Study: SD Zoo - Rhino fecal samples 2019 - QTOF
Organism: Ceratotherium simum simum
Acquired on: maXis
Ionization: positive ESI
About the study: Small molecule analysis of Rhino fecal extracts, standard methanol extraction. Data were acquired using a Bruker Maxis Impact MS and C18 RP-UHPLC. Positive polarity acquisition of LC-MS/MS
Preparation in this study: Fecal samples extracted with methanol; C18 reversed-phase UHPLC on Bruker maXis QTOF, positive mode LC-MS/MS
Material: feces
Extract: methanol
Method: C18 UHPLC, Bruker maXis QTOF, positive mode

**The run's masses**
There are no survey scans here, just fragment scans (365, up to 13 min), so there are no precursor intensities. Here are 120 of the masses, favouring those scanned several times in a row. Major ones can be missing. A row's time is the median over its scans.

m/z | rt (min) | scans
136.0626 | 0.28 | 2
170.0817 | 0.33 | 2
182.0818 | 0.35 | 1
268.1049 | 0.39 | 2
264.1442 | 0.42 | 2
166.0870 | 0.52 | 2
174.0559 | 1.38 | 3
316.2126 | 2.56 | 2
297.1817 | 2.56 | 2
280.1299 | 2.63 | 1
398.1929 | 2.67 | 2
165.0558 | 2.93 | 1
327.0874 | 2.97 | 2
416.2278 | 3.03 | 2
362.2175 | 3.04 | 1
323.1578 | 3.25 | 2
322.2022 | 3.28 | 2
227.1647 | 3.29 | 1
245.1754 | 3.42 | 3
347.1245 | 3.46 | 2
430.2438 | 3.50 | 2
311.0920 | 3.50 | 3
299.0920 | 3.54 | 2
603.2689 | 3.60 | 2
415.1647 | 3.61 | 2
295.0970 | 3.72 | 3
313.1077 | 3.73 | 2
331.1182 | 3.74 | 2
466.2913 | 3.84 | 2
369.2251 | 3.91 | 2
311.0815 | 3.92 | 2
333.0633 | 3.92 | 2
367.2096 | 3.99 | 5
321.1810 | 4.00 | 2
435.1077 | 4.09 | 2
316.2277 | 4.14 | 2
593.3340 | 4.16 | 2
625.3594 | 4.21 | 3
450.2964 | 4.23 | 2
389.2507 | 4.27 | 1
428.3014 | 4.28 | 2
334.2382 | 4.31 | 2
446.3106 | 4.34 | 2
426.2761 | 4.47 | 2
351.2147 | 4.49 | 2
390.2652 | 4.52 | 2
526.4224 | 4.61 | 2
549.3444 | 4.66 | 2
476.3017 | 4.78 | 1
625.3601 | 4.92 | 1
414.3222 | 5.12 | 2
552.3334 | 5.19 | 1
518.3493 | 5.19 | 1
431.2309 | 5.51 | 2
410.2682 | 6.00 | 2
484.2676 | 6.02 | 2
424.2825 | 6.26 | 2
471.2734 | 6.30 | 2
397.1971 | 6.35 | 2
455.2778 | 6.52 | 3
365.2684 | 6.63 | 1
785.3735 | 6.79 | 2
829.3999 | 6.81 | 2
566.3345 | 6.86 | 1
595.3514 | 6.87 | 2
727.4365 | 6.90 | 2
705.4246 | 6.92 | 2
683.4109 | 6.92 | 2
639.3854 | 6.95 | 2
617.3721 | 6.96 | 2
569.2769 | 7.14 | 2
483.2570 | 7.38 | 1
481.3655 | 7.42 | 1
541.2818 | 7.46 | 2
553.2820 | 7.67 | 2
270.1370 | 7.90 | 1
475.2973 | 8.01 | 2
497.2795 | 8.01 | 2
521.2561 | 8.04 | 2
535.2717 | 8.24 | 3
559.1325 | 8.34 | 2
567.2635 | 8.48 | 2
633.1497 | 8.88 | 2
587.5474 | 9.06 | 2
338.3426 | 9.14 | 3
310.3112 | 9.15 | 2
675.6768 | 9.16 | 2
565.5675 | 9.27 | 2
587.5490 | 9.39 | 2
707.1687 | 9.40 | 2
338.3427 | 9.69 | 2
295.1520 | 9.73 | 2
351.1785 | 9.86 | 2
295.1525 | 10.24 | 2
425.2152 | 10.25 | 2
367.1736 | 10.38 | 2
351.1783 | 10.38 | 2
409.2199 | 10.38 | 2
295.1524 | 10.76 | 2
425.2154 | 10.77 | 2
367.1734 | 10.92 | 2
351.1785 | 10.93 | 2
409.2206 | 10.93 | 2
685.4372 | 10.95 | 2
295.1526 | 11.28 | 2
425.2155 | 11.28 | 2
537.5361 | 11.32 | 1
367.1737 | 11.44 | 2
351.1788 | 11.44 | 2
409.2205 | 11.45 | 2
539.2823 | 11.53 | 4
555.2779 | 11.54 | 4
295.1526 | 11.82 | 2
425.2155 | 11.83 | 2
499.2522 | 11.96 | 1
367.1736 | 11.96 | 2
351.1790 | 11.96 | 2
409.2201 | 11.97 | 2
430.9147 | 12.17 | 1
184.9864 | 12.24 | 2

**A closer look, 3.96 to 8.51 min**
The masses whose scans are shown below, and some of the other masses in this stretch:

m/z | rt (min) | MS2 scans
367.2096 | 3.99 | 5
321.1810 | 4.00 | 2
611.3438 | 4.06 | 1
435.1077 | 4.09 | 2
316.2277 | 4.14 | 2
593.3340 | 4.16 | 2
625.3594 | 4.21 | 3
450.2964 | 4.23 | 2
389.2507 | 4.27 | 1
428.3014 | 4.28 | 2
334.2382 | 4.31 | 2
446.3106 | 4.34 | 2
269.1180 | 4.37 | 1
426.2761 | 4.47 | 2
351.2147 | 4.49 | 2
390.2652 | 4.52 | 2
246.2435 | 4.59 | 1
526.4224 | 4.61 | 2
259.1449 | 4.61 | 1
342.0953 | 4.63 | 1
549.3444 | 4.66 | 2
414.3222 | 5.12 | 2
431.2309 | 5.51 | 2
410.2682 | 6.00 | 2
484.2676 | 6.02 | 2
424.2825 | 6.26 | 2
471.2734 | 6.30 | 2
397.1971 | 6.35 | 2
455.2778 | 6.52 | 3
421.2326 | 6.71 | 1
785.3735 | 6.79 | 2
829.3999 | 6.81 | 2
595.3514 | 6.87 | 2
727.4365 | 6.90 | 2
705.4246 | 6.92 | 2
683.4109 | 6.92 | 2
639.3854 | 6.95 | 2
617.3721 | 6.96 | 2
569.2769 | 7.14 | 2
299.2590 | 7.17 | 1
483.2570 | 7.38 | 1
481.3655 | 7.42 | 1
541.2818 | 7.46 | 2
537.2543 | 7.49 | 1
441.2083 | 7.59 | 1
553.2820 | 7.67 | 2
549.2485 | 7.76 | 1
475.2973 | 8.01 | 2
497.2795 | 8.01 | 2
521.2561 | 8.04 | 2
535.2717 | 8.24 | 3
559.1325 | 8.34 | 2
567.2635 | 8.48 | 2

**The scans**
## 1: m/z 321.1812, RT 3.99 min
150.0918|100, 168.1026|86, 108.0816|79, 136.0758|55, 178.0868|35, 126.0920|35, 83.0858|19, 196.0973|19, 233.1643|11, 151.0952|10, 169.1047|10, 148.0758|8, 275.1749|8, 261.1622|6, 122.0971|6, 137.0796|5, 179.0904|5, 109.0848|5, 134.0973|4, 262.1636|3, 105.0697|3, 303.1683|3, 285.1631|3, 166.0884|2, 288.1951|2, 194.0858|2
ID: C17H25N2O4+; most likely C17H24N2O4 as [M+H]+. No structure assigned.
Fragment ions: 275.1749 = C16H23N2O2+ loss of CH2O2; 261.1622 = C15H21N2O2+ loss of C2H4O2; 233.1643 = C14H21N2O+ loss of C3H4O3; 196.0973 = C10H14NO3+ loss of C7H11NO; 178.0868 = C10H12NO2+ loss of C7H13NO2; 168.1026 = C9H14NO2+ loss of C8H11NO2; 150.0918 = C9H12NO+ loss of C8H13NO3; 148.0758 = C9H10NO+ loss of C8H15NO3; 136.0758 = C8H10NO+ loss of C9H15NO3; 134.0973 = C9H12N+ loss of C8H13NO4; 126.0920 = C7H12NO+ loss of C10H13NO3; 122.0971 = C8H12N+ loss of C9H13NO4; 108.0816 = C7H10N+; 83.0858 = C6H11+

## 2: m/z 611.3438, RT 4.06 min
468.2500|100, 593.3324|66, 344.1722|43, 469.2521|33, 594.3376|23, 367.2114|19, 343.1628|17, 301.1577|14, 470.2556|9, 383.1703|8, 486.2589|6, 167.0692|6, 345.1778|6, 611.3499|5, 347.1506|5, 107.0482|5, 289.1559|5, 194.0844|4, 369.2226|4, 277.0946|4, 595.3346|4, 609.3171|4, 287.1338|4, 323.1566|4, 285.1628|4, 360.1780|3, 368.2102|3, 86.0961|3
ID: C33H47N4O7+; most likely C33H46N4O7 as [M+H]+. No structure assigned.
Fragment ions: 611.3499 = precursor; 593.3324 = C33H45N4O6+ loss of H2O; 486.2589 = C26H36N3O6+ loss of C7H11NO; 468.2500 = C26H34N3O5+ loss of C7H13NO2; 344.1722 = C16H26NO7+; 343.1628 = C14H23N4O6+; 289.1559 = C16H21N2O3+; 277.0946 = C12H13N4O4+
Structure candidates for C33H46N4O7 [M+H]+, most likely first: CCC1C(C=C2NC(Cc3[nH]c(CC4NC(=O)C(C(C)O)=C4C)c(C)c3CCC(=O)O)=C(CCC(=O)O)C2C)NC(=O)C1C, p=0.06; CC=C1C(O)NC(Cc2[nH]c(C=c3[nH]c(=C(O)C4NC(=O)C(C)C4CC)c(C)c3CCC(=O)O)c(CCC(=O)O)c2C)C1C, p=0.06; other, p=0.88

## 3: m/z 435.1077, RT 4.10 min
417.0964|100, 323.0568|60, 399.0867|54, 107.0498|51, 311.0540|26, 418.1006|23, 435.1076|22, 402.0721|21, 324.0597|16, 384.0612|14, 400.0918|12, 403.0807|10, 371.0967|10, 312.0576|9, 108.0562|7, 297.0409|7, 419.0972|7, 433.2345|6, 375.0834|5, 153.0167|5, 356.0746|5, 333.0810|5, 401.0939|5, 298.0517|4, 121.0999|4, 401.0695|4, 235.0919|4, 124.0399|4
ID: C24H19O8+; most likely C24H18O8 as [M+H]+. No structure assigned.
Fragment ions: 435.1076 = precursor; 417.0964 = C24H17O7+ loss of H2O; 403.0807 = C23H15O7+ loss of CH4O; 401.0695 = C23H13O7+; 399.0867 = C24H15O6+ loss of 2 H2O; 371.0967 = C23H15O5+ loss of CH2O2 + H2O; 333.0810 = C20H13O5+ loss of C4H6O3; 323.0568 = C18H11O6+ loss of C6H8O2; 311.0540 = C17H11O6+ loss of C7H8O2; 297.0409 = C16H9O6+ loss of C8H10O2; 107.0498 = C7H7O+

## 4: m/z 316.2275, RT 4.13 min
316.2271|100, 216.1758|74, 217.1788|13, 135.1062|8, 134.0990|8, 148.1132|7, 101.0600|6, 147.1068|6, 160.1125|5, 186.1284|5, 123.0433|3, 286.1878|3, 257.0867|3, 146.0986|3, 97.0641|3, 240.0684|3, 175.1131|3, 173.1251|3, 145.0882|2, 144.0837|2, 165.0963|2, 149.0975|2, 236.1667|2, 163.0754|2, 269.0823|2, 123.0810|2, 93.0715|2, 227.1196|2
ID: Composition C20H30NO2+; not identified further.
Fragment ions: 316.2271 = precursor; 216.1758 = C15H22N+ loss of C5H8O2; 186.1284 = C13H16N+ loss of C7H14O2; 160.1125 = C11H14N+ loss of C9H16O2; 148.1132 = C10H14N+ loss of C10H16O2; 134.0990 = C9H12N+ loss of C11H18O2; 101.0600 = C5H9O2+

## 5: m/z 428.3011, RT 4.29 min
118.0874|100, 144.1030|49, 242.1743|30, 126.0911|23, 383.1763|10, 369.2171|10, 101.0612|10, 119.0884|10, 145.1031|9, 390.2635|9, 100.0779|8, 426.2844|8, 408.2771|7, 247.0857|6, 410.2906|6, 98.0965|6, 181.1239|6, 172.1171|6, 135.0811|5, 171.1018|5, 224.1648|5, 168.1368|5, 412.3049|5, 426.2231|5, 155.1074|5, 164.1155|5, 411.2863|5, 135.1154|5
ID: Composition C23H42NO6+; not identified further.
Fragment ions: 410.2906 = C23H40NO5+ loss of H2O; 242.1743 = C13H24NO3+ loss of C10H18O3; 224.1648 = C13H22NO2+; 181.1239 = C11H17O2+; 171.1018 = C9H15O3+; 155.1074 = C9H15O2+; 145.1031 = C11H13+; 144.1030 = C7H14NO2+; 135.0811 = C9H11O+; 126.0911 = C7H12NO+; 118.0874 = C5H12NO2+; 101.0612 = C5H9O2+; 100.0779 = C5H10NO+; 98.0965 = C6H12N+

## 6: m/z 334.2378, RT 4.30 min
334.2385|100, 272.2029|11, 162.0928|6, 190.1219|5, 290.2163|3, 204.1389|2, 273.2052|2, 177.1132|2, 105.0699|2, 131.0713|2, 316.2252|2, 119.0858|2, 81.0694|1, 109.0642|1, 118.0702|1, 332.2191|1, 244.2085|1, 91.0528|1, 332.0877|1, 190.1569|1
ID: Composition C20H32NO3+; not identified further.
Fragment ions: 334.2385 = precursor; 316.2252 = C20H30NO2+ loss of H2O; 290.2163 = C18H28NO2+ loss of C2H4O; 272.2029 = C18H26NO+ loss of C2H6O2; 244.2085 = C17H26N+ loss of C3H6O3; 204.1389 = C13H18NO+ loss of C7H14O2; 190.1219 = C12H16NO+ loss of C8H16O2; 162.0928 = C10H12NO+ loss of C10H20O2; 131.0713 = C6H11O3+; 119.0858 = C9H11+; 109.0642 = C7H9O+; 105.0699 = C8H9+; 91.0528 = C7H7+; 81.0694 = C6H9+

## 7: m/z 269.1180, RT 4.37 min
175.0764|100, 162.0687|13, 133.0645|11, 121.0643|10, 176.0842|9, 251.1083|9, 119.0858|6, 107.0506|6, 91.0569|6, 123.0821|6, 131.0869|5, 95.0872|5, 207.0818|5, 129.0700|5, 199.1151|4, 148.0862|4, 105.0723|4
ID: Composition C17H17O3+; not identified further.
Fragment ions: 251.1083 = C17H15O2+ loss of H2O; 207.0818 = C15H11O+ loss of C2H6O2; 199.1151 = C14H15O+ loss of C3H2O2; 175.0764 = C11H11O2+ loss of C6H6O; 133.0645 = C9H9O+ loss of C8H8O2; 131.0869 = C10H11+ loss of C7H6O3; 129.0700 = C10H9+ loss of C7H8O3; 123.0821 = C8H11O+ loss of C9H6O2; 121.0643 = C8H9O+ loss of C9H8O2; 119.0858 = C9H11+ loss of C8H6O3; 107.0506 = C7H7O+ loss of C10H10O2; 95.0872 = C7H11+ loss of C10H6O3
Structure candidates, most likely first: Diphenolic acid, CC(CCC(=O)O)(c1ccc(O)cc1)c1ccc(O)cc1 as [M+H-H2O]+, p=0.29; CC(=O)C(=Cc1ccc(O)cc1)Cc1ccc(O)cc1 as [M+H]+, p=0.06; other, p=0.65

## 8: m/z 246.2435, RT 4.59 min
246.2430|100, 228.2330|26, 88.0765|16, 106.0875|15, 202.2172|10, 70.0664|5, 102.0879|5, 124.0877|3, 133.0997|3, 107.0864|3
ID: Composition C14H32NO2+; not identified further.
Fragment ions: 246.2430 = precursor; 228.2330 = C14H30NO+ loss of H2O; 202.2172 = C12H28NO+ loss of C2H4O; 107.0864 = C8H11+

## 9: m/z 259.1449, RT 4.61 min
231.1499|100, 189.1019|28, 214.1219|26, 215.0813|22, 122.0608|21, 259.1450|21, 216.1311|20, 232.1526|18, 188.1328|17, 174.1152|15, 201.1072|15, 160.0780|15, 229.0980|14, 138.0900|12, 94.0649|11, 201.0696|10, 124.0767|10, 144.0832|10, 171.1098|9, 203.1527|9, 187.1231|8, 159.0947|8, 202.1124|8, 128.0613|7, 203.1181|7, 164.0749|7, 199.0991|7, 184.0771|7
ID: Composition C15H19N2O2+; not identified further.
Fragment ions: 259.1450 = precursor; 231.1499 = C14H19N2O+ loss of CO; 229.0980 = C13H13N2O2+ loss of C2H6; 215.0813 = C12H11N2O2+ loss of C3H8; 214.1219 = C14H16NO+ loss of CH3NO; 203.1181 = C12H15N2O+ loss of C3H4O; 189.1019 = C11H13N2O+ loss of C4H6O; 187.1231 = C12H15N2+ loss of C3H4O2; 184.0771 = C12H10NO+ loss of C3H9NO; 160.0780 = C10H10NO+ loss of C5H9NO; 144.0832 = C10H10N+ loss of C5H9NO2; 124.0767 = C7H10NO+ loss of C8H9NO; 122.0608 = C7H8NO+ loss of C8H11NO; 94.0649 = C6H8N+ loss of C9H11NO2

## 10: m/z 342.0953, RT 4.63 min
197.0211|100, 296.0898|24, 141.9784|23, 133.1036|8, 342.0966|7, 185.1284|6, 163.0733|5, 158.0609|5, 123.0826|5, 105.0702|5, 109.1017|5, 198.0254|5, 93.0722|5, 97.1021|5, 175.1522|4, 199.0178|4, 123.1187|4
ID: C14H20N3O3S2+; most likely C14H19N3O3S2 as [M+H]+. No structure assigned. Class: Carboxylic acids and derivatives.
Fragment ions: 342.0966 = precursor; 296.0898 = C13H18N3OS2+ loss of CH2O2; 199.0178 = C7H7N2O3S+ loss of C7H13NS; 197.0211 = C8H9N2S2+ loss of C6H11NO3; 185.1284 = C9H17N2O2+ loss of C5H3NOS2; 158.0609 = C10H8NO+ loss of C4H12N2O2S2; 141.9784 = C5H4NS2+; 123.1187 = C9H15+; 123.0826 = C8H11O+; 109.1017 = C8H13+; 105.0702 = C8H9+; 97.1021 = C7H13+; 93.0722 = C7H9+
Structure candidates for C14H19N3O3S2 [M+H]+, most likely first: CCc1nc(C2=NC(C(=O)NC(C(=O)O)C(C)C)CS2)cs1 (in silico), p=0.11; other, p=0.89

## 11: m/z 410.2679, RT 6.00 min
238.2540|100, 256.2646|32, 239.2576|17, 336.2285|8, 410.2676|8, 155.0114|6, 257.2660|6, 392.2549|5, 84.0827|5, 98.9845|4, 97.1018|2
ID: [M+H]+ of LPE O-14:1, C19H40NO6P.
Fragment ions: 410.2676 = precursor; 392.2549 = C19H39NO5P+ loss of H2O; 336.2285 = C16H35NO4P+ loss of C3H6O2; 256.2646 = C16H34NO+ loss of C3H7O5P; 238.2540 = C16H32N+ loss of C3H9O6P; 155.0114 = C3H8O5P+; 98.9845 = H4O4P+; 84.0827 = C5H10N+

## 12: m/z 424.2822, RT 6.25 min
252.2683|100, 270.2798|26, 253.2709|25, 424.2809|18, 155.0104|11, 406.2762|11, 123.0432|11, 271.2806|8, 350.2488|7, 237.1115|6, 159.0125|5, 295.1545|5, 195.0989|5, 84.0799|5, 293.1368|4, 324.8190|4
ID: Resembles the [M+H]+ spectrum of LPE O-18:1 (m/z 466.3292); the precursor differs by -C3H6. Formula C20H42NO6P, [M+H]+. The formula is firmer than the structure.
Fragment ions: 424.2809 = precursor; 350.2488 = C17H37NO4P+ loss of C3H6O2; 270.2798 = C17H36NO+ loss of C3H7O5P; 252.2683 = C17H34N+ loss of C3H9O6P; 155.0104 = C3H8O5P+; 84.0799 = C5H10N+

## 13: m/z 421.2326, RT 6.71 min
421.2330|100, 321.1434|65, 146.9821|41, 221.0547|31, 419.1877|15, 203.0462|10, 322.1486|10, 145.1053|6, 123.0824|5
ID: C18H39NaO7P+; most likely C18H39O7P as [M+Na]+. No structure assigned.
Fragment ions: 421.2330 = precursor; 321.1434 = C12H27NaO6P+ loss of C6H12O; 146.9821 = C2H5NaO4P+; 123.0824 = C8H11O+
Structure candidates for C18H39O7P [M+Na]+, most likely first: Tri(butoxyethyl)phosphate, CCCCOCCOP(=O)(OCCOCCCC)OCCOCCCC, p=0.17; other, p=0.83

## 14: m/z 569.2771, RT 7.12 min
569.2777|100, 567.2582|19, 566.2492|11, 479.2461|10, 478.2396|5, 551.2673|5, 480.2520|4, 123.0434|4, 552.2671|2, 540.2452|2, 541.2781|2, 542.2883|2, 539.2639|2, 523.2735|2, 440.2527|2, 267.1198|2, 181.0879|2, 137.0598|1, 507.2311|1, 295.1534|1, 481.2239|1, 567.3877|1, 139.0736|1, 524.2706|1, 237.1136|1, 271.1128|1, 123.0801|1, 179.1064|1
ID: Tentative composition C33H37N4O5+. This scan alone may not settle the call.

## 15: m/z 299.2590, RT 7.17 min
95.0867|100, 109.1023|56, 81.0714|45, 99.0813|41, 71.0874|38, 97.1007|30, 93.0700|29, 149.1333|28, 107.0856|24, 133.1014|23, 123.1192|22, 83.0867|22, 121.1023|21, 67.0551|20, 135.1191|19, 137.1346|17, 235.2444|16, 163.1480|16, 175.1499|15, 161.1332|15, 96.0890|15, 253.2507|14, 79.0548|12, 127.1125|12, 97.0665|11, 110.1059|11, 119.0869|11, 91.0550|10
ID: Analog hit: FA 18:1;O2 | [M+H-H2O]+ | delta +2.0157 | +H2. Ion formula C18H35O3+. Likely change: two more hydrogens (a reduced form). The link is tentative.
Fragment ions: 163.1480 = C12H19+; 161.1332 = C12H17+; 149.1333 = C11H17+; 137.1346 = C10H17+ loss of C8H18O3; 135.1191 = C10H15+; 133.1014 = C10H13+; 127.1125 = C8H15O+ loss of C10H20O2; 123.1192 = C9H15+ loss of C9H20O3; 121.1023 = C9H13+; 119.0869 = C9H11+; 109.1023 = C8H13+ loss of C10H22O3; 107.0856 = C8H11+; 99.0813 = C6H11O+; 97.1007 = C7H13+; 97.0665 = C6H9O+; 95.0867 = C7H11+; 93.0700 = C7H9+; 91.0550 = C7H7+; 83.0867 = C6H11+; 81.0714 = C6H9+; 79.0548 = C6H7+; 71.0874 = C5H11+; 67.0551 = C5H7+

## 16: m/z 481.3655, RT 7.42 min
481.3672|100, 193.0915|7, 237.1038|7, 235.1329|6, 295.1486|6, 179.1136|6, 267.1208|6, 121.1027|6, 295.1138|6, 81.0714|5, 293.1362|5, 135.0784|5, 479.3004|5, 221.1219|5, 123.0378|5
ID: Tentative composition C30H50NaO3+. This ion alone may not settle the call.

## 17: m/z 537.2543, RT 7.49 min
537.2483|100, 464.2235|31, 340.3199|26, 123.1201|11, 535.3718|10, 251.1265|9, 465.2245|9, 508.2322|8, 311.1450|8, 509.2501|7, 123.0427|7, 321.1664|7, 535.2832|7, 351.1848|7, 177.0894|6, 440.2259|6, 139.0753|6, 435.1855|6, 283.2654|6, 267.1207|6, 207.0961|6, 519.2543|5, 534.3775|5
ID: Tentative composition C32H33N4O4+. This scan alone may not settle the call.

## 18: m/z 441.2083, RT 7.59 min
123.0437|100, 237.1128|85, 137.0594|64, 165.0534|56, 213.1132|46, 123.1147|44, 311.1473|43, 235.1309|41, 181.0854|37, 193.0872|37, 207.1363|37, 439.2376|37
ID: C20H34NaO9+; most likely C20H34O9 as [M+Na]+. No structure assigned. This scan alone may not settle the call.
Fragment ions: 235.1309 = C12H20NaO3+; 207.1363 = C11H20NaO2+; 193.0872 = C11H13O3+; 165.0534 = C7H10NaO3+

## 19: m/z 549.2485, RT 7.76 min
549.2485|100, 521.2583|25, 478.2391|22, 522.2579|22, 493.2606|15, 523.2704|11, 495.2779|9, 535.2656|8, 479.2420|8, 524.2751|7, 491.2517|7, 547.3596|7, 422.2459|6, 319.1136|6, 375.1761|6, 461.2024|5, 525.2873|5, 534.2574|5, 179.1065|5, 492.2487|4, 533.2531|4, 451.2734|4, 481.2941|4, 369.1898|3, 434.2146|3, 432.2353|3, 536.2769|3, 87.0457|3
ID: Mass differences fit CO to 521.2583, H3PO4 to 451.2734, C6H12O6 to 369.1898. By mass alone: 87.0457 C4H7O2+. No confident formula. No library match.

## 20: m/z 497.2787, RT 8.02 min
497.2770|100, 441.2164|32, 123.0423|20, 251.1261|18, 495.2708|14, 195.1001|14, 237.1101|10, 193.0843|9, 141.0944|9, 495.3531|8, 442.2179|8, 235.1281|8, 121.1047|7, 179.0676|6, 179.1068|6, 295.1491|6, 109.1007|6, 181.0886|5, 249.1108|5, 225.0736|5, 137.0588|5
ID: Tentatively Cc1c(C)c(S(=O)(=O)NC(N)=NCCCC(N)C(=O)OC(C)(C)C)c(C)c2c1OC(C)(C)CC2 (C24H40N4O5S, [M+H]+). This scan alone may not settle the call.
Fragment ions: 497.2770 = precursor; 441.2164 = C20H33N4O5S+ loss of C4H8; 295.1491 = C15H23N2O2S+; 249.1108 = C14H17O4+; 195.1001 = C6H15N2O5+; 193.0843 = C6H13N2O5+; 179.1068 = C11H15O2+; 179.0676 = C5H11N2O5+; 109.1007 = C8H13+
Structure candidates for C24H40N4O5S [M+H]+, most likely first: Cc1c(C)c(S(=O)(=O)NC(N)=NCCCC(N)C(=O)OC(C)(C)C)c(C)c2c1OC(C)(C)CC2, p=0.53; other, p=0.47

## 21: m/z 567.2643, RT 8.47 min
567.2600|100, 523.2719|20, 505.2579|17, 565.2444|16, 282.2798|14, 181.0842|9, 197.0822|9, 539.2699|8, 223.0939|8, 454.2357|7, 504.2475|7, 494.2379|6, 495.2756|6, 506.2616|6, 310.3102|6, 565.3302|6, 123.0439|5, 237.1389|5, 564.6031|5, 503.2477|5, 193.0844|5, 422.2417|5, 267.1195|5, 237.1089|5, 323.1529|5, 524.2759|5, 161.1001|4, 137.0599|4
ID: Mass differences fit CO to 539.2699, CH2O2 + H2O to 503.2477. No confident formula. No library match.

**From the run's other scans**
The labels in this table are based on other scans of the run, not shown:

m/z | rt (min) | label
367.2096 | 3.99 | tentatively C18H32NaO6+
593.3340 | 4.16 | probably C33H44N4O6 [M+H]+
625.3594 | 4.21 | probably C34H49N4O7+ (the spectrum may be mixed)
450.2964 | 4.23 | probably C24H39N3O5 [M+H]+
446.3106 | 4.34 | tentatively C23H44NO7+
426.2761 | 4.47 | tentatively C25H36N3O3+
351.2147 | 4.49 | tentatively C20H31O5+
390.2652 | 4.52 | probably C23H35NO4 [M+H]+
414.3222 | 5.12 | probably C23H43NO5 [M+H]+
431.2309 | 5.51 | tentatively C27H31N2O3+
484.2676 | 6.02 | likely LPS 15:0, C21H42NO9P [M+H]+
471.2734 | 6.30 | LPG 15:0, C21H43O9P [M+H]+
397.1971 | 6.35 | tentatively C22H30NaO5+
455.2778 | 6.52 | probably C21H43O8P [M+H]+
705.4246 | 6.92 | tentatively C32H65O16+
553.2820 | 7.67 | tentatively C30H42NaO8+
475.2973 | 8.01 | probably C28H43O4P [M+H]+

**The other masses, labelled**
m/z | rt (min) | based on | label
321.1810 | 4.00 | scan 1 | probably C17H24N2O4 [M+H]+
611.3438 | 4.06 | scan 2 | probably C33H46N4O7 [M+H]+
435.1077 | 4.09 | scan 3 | probably C24H18O8 [M+H]+
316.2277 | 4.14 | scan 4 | C20H30NO2+
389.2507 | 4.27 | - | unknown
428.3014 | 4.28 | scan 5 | C23H42NO6+
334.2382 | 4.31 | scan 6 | C20H32NO3+
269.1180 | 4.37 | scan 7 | C17H17O3+
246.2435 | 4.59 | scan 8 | C14H32NO2+
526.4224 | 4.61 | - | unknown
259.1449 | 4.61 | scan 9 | C15H19N2O2+
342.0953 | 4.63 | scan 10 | probably C14H19N3O3S2 [M+H]+
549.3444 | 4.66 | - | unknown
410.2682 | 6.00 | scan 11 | LPE O-14:1, C19H40NO6P [M+H]+
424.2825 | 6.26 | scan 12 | probably C20H42NO6P [M+H]+
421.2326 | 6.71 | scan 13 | probably C18H39O7P [M+Na]+
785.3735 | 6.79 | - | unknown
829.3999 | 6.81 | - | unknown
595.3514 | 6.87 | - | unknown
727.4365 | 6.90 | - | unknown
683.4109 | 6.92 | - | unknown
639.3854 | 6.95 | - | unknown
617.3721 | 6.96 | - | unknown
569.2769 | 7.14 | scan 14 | tentatively C33H37N4O5+
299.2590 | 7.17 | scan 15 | C18H35O3+
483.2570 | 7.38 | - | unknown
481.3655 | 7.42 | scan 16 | tentatively C30H50NaO3+
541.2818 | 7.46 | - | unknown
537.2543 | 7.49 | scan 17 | tentatively C32H33N4O4+
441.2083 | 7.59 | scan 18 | probably C20H34O9 [M+Na]+
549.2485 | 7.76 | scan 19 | unknown
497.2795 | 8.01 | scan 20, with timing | tentatively Cc1c(C)c(S(=O)(=O)NC(N)=NCCCC(N)C(=O)OC(C)(C)C)c(C)c2c1OC(C)(C)CC2, C24H40N4O5S [M+H]+, though it may just be [M+Na]+ of the molecule that gives 475.2973 (C28H43O4P)
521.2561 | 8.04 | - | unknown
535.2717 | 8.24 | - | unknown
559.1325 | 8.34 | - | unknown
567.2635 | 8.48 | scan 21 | unknown